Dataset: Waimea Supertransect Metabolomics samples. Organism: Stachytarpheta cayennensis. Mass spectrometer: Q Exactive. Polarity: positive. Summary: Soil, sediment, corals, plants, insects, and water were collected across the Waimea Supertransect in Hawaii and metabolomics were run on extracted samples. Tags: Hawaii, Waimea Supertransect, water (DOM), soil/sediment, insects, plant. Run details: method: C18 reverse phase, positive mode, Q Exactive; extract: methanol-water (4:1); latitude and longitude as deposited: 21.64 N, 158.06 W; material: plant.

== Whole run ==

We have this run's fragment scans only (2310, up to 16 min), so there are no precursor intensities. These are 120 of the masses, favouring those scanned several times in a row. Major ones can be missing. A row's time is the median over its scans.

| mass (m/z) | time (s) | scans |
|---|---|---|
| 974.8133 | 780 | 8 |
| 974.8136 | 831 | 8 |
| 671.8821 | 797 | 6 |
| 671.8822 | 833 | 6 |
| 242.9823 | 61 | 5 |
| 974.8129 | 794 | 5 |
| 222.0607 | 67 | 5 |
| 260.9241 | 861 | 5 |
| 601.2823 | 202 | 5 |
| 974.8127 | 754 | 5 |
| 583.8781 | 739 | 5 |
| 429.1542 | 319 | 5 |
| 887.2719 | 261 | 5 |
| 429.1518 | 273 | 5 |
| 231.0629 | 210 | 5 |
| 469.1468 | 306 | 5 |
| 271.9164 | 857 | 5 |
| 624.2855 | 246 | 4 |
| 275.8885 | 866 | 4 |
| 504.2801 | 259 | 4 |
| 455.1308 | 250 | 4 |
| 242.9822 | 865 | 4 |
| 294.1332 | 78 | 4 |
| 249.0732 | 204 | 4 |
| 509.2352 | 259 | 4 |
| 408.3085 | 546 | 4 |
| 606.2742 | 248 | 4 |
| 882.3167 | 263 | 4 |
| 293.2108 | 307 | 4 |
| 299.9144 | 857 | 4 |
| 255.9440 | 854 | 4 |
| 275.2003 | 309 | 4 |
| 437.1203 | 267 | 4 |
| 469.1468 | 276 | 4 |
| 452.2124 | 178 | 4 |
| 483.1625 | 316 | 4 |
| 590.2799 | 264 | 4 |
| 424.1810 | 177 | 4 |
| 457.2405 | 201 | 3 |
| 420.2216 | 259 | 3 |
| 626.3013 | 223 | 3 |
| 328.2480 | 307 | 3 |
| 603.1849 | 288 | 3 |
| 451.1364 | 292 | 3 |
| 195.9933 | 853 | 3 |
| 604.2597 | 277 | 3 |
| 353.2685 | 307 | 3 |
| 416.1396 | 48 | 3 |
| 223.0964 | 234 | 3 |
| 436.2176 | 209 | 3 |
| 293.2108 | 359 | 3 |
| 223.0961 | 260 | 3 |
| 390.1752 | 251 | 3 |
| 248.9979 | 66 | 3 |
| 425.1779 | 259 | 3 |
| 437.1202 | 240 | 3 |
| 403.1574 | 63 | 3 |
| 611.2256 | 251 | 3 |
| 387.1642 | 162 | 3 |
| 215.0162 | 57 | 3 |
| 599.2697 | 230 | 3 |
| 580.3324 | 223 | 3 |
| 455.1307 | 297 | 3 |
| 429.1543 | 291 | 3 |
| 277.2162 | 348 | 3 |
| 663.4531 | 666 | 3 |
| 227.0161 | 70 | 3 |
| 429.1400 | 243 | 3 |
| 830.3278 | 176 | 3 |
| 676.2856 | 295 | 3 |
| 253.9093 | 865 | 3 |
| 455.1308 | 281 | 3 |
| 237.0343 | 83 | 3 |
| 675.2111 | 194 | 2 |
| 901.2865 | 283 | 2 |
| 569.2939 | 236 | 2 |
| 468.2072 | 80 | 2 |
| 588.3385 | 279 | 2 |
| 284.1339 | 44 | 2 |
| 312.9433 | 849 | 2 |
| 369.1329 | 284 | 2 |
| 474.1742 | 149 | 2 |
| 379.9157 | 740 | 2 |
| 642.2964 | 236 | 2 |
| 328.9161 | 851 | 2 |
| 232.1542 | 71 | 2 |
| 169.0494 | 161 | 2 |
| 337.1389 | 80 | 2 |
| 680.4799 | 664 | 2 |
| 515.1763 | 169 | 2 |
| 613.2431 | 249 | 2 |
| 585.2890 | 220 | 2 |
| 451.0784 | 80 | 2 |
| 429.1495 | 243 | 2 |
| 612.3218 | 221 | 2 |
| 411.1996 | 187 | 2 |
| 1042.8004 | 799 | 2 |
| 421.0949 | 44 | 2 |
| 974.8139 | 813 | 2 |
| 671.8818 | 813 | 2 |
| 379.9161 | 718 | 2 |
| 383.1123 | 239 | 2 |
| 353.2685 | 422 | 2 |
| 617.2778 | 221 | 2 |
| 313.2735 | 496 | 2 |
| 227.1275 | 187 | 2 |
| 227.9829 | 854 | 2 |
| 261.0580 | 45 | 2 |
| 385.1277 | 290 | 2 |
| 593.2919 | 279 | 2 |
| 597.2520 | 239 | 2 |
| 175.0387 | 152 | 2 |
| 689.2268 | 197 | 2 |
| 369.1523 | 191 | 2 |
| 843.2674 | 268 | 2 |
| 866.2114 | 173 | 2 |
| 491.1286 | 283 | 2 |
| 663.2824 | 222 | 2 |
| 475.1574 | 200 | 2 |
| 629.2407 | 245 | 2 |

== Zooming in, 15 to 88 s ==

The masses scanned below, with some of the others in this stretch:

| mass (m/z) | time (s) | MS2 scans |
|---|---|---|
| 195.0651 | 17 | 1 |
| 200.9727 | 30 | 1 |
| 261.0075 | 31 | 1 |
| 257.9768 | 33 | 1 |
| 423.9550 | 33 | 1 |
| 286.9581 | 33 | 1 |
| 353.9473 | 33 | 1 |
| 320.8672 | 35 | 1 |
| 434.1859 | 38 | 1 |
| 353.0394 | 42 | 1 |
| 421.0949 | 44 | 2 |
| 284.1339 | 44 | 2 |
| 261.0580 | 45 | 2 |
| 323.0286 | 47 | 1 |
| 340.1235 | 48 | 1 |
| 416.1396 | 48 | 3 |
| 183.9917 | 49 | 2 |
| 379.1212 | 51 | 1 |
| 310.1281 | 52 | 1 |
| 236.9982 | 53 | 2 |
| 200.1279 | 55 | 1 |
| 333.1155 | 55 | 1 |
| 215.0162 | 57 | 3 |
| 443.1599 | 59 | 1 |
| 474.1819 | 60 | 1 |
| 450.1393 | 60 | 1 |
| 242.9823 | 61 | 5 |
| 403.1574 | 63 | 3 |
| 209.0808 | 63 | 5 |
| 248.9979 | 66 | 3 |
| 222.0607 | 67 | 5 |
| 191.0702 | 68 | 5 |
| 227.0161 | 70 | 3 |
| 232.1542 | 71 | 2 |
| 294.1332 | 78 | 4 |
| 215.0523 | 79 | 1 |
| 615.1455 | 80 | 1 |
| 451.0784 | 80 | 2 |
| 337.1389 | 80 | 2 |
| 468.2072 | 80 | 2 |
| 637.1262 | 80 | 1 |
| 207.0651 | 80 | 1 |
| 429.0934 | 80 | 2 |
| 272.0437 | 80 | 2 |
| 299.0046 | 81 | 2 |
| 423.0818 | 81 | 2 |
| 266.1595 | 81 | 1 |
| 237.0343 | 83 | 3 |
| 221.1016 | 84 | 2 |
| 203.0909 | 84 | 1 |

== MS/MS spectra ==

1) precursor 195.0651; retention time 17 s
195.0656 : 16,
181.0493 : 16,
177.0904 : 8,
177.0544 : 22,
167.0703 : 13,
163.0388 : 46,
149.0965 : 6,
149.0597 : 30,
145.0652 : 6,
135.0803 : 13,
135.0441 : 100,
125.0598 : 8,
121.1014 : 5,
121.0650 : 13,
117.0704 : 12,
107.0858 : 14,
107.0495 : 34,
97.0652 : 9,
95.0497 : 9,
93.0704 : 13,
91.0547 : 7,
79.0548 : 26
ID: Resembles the [M+H-H2O]+ spectrum of Genipin (COC(=O)C1=COC(O)C2C(CO)=CCC12, m/z 209.0808); the precursor differs by -CH2. (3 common, 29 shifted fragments) That gives C10H11O4+. The formula is firmer than the structure.
Annotated peaks:
- 195.0656 = C10H11O4+ (precursor)
- 177.0544 = C10H9O3+ (loss of H2O)
- 167.0703 = C9H11O3+ (loss of CO)
- 163.0388 = C9H7O3+ (loss of CH4O)
- 149.0597 = C9H9O2+ (loss of CH2O2)
- 135.0441 = C8H7O2+ (loss of C2H4O2)
- 125.0598 = C7H9O2+ (loss of C3H2O2)
- 121.0650 = C8H9O+ (loss of C2H2O3)
- 117.0704 = C9H9+ (loss of CH2O4)
- 107.0858 = C8H11+ (loss of C2O4)
- 107.0495 = C7H7O+ (loss of C3H4O3)
- 97.0652 = C6H9O+ (loss of C4H2O3)
- 95.0497 = C6H7O+
- 93.0704 = C7H9+
- 91.0547 = C7H7+

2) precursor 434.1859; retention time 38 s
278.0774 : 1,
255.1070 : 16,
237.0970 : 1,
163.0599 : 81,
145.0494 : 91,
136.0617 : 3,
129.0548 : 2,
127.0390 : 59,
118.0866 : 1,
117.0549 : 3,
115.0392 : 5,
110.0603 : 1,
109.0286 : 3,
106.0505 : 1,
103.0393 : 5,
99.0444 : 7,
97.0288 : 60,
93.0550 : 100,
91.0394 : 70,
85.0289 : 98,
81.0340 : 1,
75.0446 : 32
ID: Likely formula C15H28O13 ([M+NH4]+, ion C15H32NO13+).
Annotated peaks:
- 255.1070 = C9H19O8+
- 163.0599 = C6H11O5+
- 145.0494 = C6H9O4+
- 127.0390 = C6H7O3+
- 115.0392 = C5H7O3+
- 103.0393 = C4H7O3+
- 99.0444 = C5H7O2+
- 97.0288 = C5H5O2+
- 93.0550 = C3H9O3+
- 91.0394 = C3H7O3+
- 85.0289 = C4H5O2+
- 75.0446 = C3H7O2+
Possible structures for C15H28O13 [M+NH4]+ (probability):
- OCC(O)COC1OC(COC2OC(CO)C(O)C(O)C2O)C(O)C(O)C1O, p=0.09
- OCC1OC(OCC(O)COC2OC(CO)C(O)C(O)C2O)C(O)C(O)C1O, p=0.05
- 2-(D-glucopyranosyloxy)-3-hydroxypropyl D-galactopyranoside, OCC(COC1OC(CO)C(O)C(O)C1O)OC1OC(CO)C(O)C(O)C1O, p=0.04
- something else, p=0.82

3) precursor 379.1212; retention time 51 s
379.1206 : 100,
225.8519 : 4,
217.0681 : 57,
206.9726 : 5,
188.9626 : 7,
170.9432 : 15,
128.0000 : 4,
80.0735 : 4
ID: Likely formula C13H24O11 ([M+Na]+, ion C13H24NaO11+).
Annotated peaks:
- 379.1206 = C13H24NaO11+ (precursor)
- 217.0681 = C7H14NaO6+

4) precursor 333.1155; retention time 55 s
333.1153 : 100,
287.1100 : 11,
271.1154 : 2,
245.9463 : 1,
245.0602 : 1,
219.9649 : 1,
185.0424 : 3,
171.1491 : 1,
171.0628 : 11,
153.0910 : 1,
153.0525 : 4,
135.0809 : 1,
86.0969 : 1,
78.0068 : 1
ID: Likely formula C12H22O9 ([M+Na]+, ion C12H22NaO9+).
Annotated peaks:
- 333.1153 = C12H22NaO9+ (precursor)
- 287.1100 = C11H20NaO7+ (loss of CH2O2)
- 271.1154 = C11H20NaO6+ (loss of CH2O3)
- 185.0424 = C6H10NaO5+
- 171.0628 = C6H12NaO4+
- 153.0910 = C9H13O2+
- 153.0525 = C6H10NaO3+
- 135.0809 = C9H11O+

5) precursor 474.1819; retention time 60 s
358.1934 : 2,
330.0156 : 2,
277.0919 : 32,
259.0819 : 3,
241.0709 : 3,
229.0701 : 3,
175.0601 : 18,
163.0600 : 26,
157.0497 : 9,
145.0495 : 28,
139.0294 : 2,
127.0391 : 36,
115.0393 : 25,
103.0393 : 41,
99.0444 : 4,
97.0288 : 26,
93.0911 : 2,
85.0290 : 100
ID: Likely formula C17H28O14 ([M+NH4]+, ion C17H32NO14+).
Annotated peaks:
- 277.0919 = C11H17O8+
- 175.0601 = C7H11O5+
- 163.0600 = C6H11O5+
- 157.0497 = C7H9O4+
- 145.0495 = C6H9O4+
- 127.0391 = C6H7O3+
- 115.0393 = C5H7O3+
- 103.0393 = C4H7O3+
- 97.0288 = C5H5O2+
- 85.0290 = C4H5O2+

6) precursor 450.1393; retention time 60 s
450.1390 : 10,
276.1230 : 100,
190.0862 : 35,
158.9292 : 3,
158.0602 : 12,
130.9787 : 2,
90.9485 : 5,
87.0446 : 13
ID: Formula only (level 4): ion C21H24NO10+; adduct uncertain.
Annotated peaks:
- 450.1390 = C21H24NO10+ (precursor)
- 276.1230 = C15H18NO4+
- 190.0862 = C11H12NO2+
- 158.0602 = C10H8NO+
- 87.0446 = C4H7O2+

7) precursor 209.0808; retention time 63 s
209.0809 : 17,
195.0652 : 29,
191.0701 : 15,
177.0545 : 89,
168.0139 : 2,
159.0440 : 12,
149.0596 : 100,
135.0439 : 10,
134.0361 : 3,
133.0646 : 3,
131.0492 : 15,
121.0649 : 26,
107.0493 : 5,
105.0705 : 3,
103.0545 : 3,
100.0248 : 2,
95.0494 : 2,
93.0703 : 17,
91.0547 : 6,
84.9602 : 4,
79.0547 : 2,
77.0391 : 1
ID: The ion is C11H13O4+.
Annotated peaks:
- 209.0809 = C11H13O4+ (precursor)
- 195.0652 = C10H11O4+ (loss of CH2)
- 191.0701 = C11H11O3+ (loss of H2O)
- 177.0545 = C10H9O3+ (loss of CH4O)
- 159.0440 = C10H7O2+
- 149.0596 = C9H9O2+ (loss of C2H4O2)
- 135.0439 = C8H7O2+ (loss of C3H6O2)
- 131.0492 = C9H7O+ (loss of C2H6O3)
- 121.0649 = C8H9O+ (loss of C3H4O3)
- 107.0493 = C7H7O+
- 93.0703 = C7H9+
- 91.0547 = C7H7+

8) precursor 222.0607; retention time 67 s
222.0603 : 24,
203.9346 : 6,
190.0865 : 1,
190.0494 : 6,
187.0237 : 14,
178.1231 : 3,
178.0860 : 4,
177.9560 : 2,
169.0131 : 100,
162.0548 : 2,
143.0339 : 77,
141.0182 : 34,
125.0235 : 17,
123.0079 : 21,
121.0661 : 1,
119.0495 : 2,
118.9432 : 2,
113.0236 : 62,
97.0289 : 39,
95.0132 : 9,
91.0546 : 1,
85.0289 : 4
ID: Likely formula C7H8O7 ([M+NH4]+, ion C7H12NO7+).
Annotated peaks:
- 222.0603 = C7H12NO7+ (precursor)
- 187.0237 = C7H7O6+ (loss of H2O + NH3)
- 169.0131 = C7H5O5+ (loss of 2 H2O + NH3)
- 143.0339 = C6H7O4+ (loss of CH5NO3)
- 141.0182 = C6H5O4+
- 125.0235 = C6H5O3+
- 113.0236 = C5H5O3+
- 97.0289 = C5H5O2+
- 95.0132 = C5H3O2+
- 85.0289 = C4H5O2+

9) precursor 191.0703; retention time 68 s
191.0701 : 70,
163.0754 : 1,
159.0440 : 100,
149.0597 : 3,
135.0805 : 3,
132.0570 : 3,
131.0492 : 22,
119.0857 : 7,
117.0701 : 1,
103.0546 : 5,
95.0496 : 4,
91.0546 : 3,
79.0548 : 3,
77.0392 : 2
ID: Level 3: related to the [M+H-H2O]+ ion of Sinapyl alcohol, COc1cc(C=CCO)cc(OC)c1O, with -H2 (-2.0157 Da). (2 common, 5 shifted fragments) That gives C11H11O3+. The scaffold is a hypothesis.
Annotated peaks:
- 191.0701 = C11H11O3+ (precursor)
- 163.0754 = C10H11O2+ (loss of CO)
- 159.0440 = C10H7O2+ (loss of CH4O)
- 149.0597 = C9H9O2+ (loss of C2H2O)
- 135.0805 = C9H11O+ (loss of C2O2)
- 131.0492 = C9H7O+ (loss of C2H4O2)
- 119.0857 = C9H11+ (loss of C2O3)
- 117.0701 = C9H9+ (loss of C2H2O3)
- 103.0546 = C8H7+ (loss of C3H4O3)
- 95.0496 = C6H7O+ (loss of C5H4O2)
- 91.0546 = C7H7+
- 79.0548 = C6H7+
- 77.0392 = C6H5+

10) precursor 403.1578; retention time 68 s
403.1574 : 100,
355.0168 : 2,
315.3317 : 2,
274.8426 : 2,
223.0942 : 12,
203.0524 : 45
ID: Tentative composition C16H28NaO10+.
Annotated peaks:
- 403.1574 = C16H28NaO10+ (precursor)
- 223.0942 = C10H16NaO4+
- 203.0524 = C6H12NaO6+

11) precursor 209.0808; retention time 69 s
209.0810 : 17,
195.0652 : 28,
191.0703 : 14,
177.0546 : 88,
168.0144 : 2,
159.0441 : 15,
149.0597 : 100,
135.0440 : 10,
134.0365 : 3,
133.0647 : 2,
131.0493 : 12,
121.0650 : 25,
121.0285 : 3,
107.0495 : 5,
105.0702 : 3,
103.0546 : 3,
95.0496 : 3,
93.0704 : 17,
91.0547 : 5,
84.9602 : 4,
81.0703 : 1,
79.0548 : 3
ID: The ion is C11H13O4+.
Annotated peaks:
- 209.0810 = C11H13O4+ (precursor)
- 195.0652 = C10H11O4+ (loss of CH2)
- 191.0703 = C11H11O3+ (loss of H2O)
- 177.0546 = C10H9O3+ (loss of CH4O)
- 159.0441 = C10H7O2+
- 149.0597 = C9H9O2+ (loss of C2H4O2)
- 135.0440 = C8H7O2+ (loss of C3H6O2)
- 131.0493 = C9H7O+ (loss of C2H6O3)
- 121.0650 = C8H9O+ (loss of C3H4O3)
- 107.0495 = C7H7O+
- 93.0704 = C7H9+
- 91.0547 = C7H7+

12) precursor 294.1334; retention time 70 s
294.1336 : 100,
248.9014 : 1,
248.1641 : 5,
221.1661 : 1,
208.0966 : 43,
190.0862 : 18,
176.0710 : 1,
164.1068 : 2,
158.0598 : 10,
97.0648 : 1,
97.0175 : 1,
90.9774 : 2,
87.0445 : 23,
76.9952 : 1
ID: The ion is C15H20NO5+.
Annotated peaks:
- 294.1336 = C15H20NO5+ (precursor)
- 208.0966 = C11H14NO3+ (loss of C4H6O2)
- 190.0862 = C11H12NO2+
- 158.0598 = C10H8NO+
- 87.0445 = C4H7O2+

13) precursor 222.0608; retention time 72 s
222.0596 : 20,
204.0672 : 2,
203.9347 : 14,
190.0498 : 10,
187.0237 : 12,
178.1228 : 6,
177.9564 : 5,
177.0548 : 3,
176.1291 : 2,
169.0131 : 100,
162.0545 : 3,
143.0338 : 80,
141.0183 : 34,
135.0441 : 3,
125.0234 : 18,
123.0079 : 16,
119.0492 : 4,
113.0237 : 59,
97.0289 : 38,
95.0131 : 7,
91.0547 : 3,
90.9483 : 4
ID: Likely formula C7H8O7 ([M+NH4]+, ion C7H12NO7+).
Annotated peaks:
- 222.0596 = C7H12NO7+ (precursor)
- 187.0237 = C7H7O6+ (loss of H2O + NH3)
- 169.0131 = C7H5O5+ (loss of 2 H2O + NH3)
- 143.0338 = C6H7O4+ (loss of CH5NO3)
- 141.0183 = C6H5O4+
- 125.0234 = C6H5O3+
- 113.0237 = C5H5O3+
- 97.0289 = C5H5O2+
- 95.0131 = C5H3O2+

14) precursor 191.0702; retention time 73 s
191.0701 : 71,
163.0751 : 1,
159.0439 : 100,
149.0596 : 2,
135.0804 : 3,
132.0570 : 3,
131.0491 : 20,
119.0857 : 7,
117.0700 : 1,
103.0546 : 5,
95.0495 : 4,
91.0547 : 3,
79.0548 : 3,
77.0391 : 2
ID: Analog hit: Sinapyl alcohol | COc1cc(C=CCO)cc(OC)c1O | [M+H-H2O]+ | delta -2.0157 | -H2. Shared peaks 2, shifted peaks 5. That gives C11H11O3+. The scaffold is a hypothesis.
Annotated peaks:
- 191.0701 = C11H11O3+ (precursor)
- 163.0751 = C10H11O2+ (loss of CO)
- 159.0439 = C10H7O2+ (loss of CH4O)
- 149.0596 = C9H9O2+ (loss of C2H2O)
- 135.0804 = C9H11O+ (loss of C2O2)
- 131.0491 = C9H7O+ (loss of C2H4O2)
- 119.0857 = C9H11+ (loss of C2O3)
- 117.0700 = C9H9+ (loss of C2H2O3)
- 103.0546 = C8H7+ (loss of C3H4O3)
- 95.0495 = C6H7O+ (loss of C5H4O2)
- 91.0547 = C7H7+
- 79.0548 = C6H7+
- 77.0391 = C6H5+

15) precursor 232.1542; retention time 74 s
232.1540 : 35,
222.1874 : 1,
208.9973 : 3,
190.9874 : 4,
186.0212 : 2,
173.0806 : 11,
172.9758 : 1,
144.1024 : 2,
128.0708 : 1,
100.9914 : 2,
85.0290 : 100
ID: CAR 4:0, C11H21NO4, [M+H]+; acylcarnitine by its class-specific fragments.
Annotated peaks:
- 232.1540 = C11H22NO4+ (precursor)
- 173.0806 = C8H13O4+ (loss of C3H9N)
- 85.0290 = C4H5O2+

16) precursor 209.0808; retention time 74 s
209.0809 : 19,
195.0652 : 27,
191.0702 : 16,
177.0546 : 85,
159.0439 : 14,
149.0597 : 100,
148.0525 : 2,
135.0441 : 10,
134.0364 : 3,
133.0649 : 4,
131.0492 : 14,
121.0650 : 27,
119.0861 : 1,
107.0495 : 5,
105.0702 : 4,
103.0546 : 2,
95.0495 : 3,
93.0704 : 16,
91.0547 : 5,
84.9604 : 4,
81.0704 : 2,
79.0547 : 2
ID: The ion is C11H13O4+.
Annotated peaks:
- 209.0809 = C11H13O4+ (precursor)
- 195.0652 = C10H11O4+ (loss of CH2)
- 191.0702 = C11H11O3+ (loss of H2O)
- 177.0546 = C10H9O3+ (loss of CH4O)
- 159.0439 = C10H7O2+
- 149.0597 = C9H9O2+ (loss of C2H4O2)
- 135.0441 = C8H7O2+ (loss of C3H6O2)
- 131.0492 = C9H7O+ (loss of C2H6O3)
- 121.0650 = C8H9O+ (loss of C3H4O3)
- 107.0495 = C7H7O+
- 93.0704 = C7H9+
- 91.0547 = C7H7+

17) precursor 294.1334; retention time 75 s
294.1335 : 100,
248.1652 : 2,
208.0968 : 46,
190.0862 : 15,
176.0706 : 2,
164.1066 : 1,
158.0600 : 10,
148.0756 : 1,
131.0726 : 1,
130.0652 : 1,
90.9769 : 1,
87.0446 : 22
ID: The ion is C15H20NO5+.
Annotated peaks:
- 294.1335 = C15H20NO5+ (precursor)
- 208.0968 = C11H14NO3+ (loss of C4H6O2)
- 190.0862 = C11H12NO2+
- 176.0706 = C10H10NO2+
- 158.0600 = C10H8NO+
- 87.0446 = C4H7O2+

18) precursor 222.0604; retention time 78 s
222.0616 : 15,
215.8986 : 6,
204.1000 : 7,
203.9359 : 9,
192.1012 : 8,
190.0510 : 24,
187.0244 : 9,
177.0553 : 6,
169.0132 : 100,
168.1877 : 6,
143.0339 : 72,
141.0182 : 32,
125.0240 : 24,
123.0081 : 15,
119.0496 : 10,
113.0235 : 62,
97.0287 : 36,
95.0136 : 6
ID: Likely formula C7H8O7 ([M+NH4]+, ion C7H12NO7+).
Annotated peaks:
- 222.0616 = C7H12NO7+ (precursor)
- 187.0244 = C7H7O6+ (loss of H2O + NH3)
- 169.0132 = C7H5O5+ (loss of 2 H2O + NH3)
- 143.0339 = C6H7O4+ (loss of CH5NO3)
- 141.0182 = C6H5O4+
- 125.0240 = C6H5O3+
- 113.0235 = C5H5O3+
- 97.0287 = C5H5O2+
- 95.0136 = C5H3O2+

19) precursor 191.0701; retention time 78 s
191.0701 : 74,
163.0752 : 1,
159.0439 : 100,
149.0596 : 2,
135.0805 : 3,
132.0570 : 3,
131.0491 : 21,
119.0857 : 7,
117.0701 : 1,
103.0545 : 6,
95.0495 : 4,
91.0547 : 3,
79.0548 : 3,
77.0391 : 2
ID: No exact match. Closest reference: Sinapyl alcohol, COc1cc(C=CCO)cc(OC)c1O ([M+H-H2O]+ 193.0859), shifted by -2.0157 (-H2). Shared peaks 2, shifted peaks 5. That gives C11H11O3+. The link is tentative.
Annotated peaks:
- 191.0701 = C11H11O3+ (precursor)
- 163.0752 = C10H11O2+ (loss of CO)
- 159.0439 = C10H7O2+ (loss of CH4O)
- 149.0596 = C9H9O2+ (loss of C2H2O)
- 135.0805 = C9H11O+ (loss of C2O2)
- 131.0491 = C9H7O+ (loss of C2H4O2)
- 119.0857 = C9H11+ (loss of C2O3)
- 117.0701 = C9H9+ (loss of C2H2O3)
- 103.0545 = C8H7+ (loss of C3H4O3)
- 95.0495 = C6H7O+ (loss of C5H4O2)
- 91.0547 = C7H7+
- 79.0548 = C6H7+
- 77.0391 = C6H5+

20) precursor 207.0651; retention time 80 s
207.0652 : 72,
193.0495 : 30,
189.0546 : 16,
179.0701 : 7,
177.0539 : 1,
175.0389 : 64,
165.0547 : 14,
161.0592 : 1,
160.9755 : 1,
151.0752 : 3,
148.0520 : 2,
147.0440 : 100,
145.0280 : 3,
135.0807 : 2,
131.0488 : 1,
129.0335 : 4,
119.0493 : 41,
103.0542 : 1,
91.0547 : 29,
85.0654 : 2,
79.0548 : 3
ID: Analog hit: chlamydospordiol | COc1cc(=O)oc(C(C)C(C)O)c1CO | [M+H-2H2O]+ | delta +13.9793 | +O -H2. 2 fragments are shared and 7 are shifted. That gives C11H11O4+. Treat the relationship as a lead only.
Annotated peaks:
- 207.0652 = C11H11O4+ (precursor)
- 193.0495 = C10H9O4+ (loss of CH2)
- 179.0701 = C10H11O3+ (loss of CO)
- 175.0389 = C10H7O3+ (loss of CH4O)
- 165.0547 = C9H9O3+ (loss of C2H2O)
- 161.0592 = C10H9O2+ (loss of CH2O2)
- 151.0752 = C9H11O2+ (loss of C2O2)
- 147.0440 = C9H7O2+ (loss of C2H4O2)
- 119.0493 = C8H7O+ (loss of C3H4O3)
- 91.0547 = C7H7+
- 79.0548 = C6H7+

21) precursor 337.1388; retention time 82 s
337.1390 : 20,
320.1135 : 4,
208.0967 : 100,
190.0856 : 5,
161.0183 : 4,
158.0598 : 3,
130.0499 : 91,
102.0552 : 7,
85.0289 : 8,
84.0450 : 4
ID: Tentative composition C16H21N2O6+.
Annotated peaks:
- 337.1390 = C16H21N2O6+ (precursor)
- 208.0967 = C11H14NO3+
- 190.0856 = C11H12NO2+
- 130.0499 = C5H8NO3+
- 102.0552 = C4H8NO2+
- 85.0289 = C4H5O2+
- 84.0450 = C4H6NO+

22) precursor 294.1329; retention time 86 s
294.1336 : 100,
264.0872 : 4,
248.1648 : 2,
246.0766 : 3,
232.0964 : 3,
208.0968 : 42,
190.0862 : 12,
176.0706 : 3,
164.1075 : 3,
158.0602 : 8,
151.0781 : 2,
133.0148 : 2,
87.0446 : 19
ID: The ion is C15H20NO5+.
Annotated peaks:
- 294.1336 = C15H20NO5+ (precursor)
- 264.0872 = C13H14NO5+ (loss of C2H6)
- 246.0766 = C13H12NO4+
- 232.0964 = C13H14NO3+ (loss of C2H6O2)
- 208.0968 = C11H14NO3+ (loss of C4H6O2)
- 190.0862 = C11H12NO2+
- 176.0706 = C10H10NO2+
- 164.1075 = C10H14NO+
- 158.0602 = C10H8NO+
- 87.0446 = C4H7O2+

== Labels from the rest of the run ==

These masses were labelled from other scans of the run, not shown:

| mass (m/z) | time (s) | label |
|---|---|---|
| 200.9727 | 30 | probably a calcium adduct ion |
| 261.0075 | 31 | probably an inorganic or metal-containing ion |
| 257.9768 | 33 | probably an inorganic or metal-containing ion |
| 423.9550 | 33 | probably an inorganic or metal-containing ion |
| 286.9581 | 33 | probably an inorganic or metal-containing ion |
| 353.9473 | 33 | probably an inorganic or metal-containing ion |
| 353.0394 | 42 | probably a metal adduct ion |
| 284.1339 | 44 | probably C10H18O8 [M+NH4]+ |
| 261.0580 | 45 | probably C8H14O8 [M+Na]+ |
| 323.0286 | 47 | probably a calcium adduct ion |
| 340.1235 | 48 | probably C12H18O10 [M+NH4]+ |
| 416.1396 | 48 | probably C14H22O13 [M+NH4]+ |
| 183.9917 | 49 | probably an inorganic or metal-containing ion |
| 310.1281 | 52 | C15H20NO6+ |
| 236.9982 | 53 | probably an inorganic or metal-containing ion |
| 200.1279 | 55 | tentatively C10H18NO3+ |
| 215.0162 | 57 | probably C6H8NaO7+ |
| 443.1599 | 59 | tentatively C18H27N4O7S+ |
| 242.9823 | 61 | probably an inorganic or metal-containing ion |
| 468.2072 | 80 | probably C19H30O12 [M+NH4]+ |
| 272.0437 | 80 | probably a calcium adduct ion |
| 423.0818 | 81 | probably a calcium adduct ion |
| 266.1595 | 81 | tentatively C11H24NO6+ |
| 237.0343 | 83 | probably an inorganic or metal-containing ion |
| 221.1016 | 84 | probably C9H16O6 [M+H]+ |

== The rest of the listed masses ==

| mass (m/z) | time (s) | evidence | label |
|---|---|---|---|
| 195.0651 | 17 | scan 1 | C10H11O4+ |
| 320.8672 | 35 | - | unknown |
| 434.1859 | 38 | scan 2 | probably C15H28O13 [M+NH4]+ |
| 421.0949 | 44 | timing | probably [M+Na]+ of the molecule that gives 416.1396 (C14H22O13) |
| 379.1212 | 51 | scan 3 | probably C13H24O11 [M+Na]+ |
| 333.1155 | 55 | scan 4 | probably C12H22O9 [M+Na]+ |
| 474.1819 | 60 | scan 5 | probably C17H28O14 [M+NH4]+ |
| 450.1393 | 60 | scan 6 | C21H24NO10+ |
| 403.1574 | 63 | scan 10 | tentatively C16H28NaO10+ |
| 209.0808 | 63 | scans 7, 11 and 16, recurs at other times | C11H13O4+ (perhaps background, or a peak's tail) |
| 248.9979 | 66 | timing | probably [M+2Na-H]+ of the molecule that gives 222.0607 (C7H8O7) |
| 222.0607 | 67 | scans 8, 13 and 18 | probably C7H8O7 [M+NH4]+ |
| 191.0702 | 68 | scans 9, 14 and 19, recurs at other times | C11H11O3+ (perhaps background, or a peak's tail) |
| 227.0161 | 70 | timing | probably [M+Na]+ of the molecule that gives 222.0607 (C7H8O7) |
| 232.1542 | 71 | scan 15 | CAR 4:0, C11H21NO4 [M+H]+ |
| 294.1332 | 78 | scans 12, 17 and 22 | C15H20NO5+ |
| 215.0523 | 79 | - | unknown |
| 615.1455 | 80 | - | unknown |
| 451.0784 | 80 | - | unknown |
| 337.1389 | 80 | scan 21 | tentatively C16H21N2O6+ |
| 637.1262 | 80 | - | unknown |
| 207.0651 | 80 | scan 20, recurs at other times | C11H11O4+ (perhaps background, or a peak's tail) |
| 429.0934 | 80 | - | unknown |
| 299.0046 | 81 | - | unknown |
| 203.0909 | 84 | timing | probably [M+H-H2O]+ of the molecule that gives 221.1016 (C9H16O6) |

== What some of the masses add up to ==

- At 48 s, 2 masses probably come from one molecule, C14H22O13: 416.1396 [M+NH4]+ and 421.0949 [M+Na]+.
- At 67 s, 3 masses probably come from one molecule, C7H8O7: 222.0607 [M+NH4]+, 227.0161 [M+Na]+ and 248.9979 [M+2Na-H]+.
- At 84 s, 2 masses probably come from one molecule, C9H16O6: 221.1016 [M+H]+ and 203.0909 [M+H-H2O]+.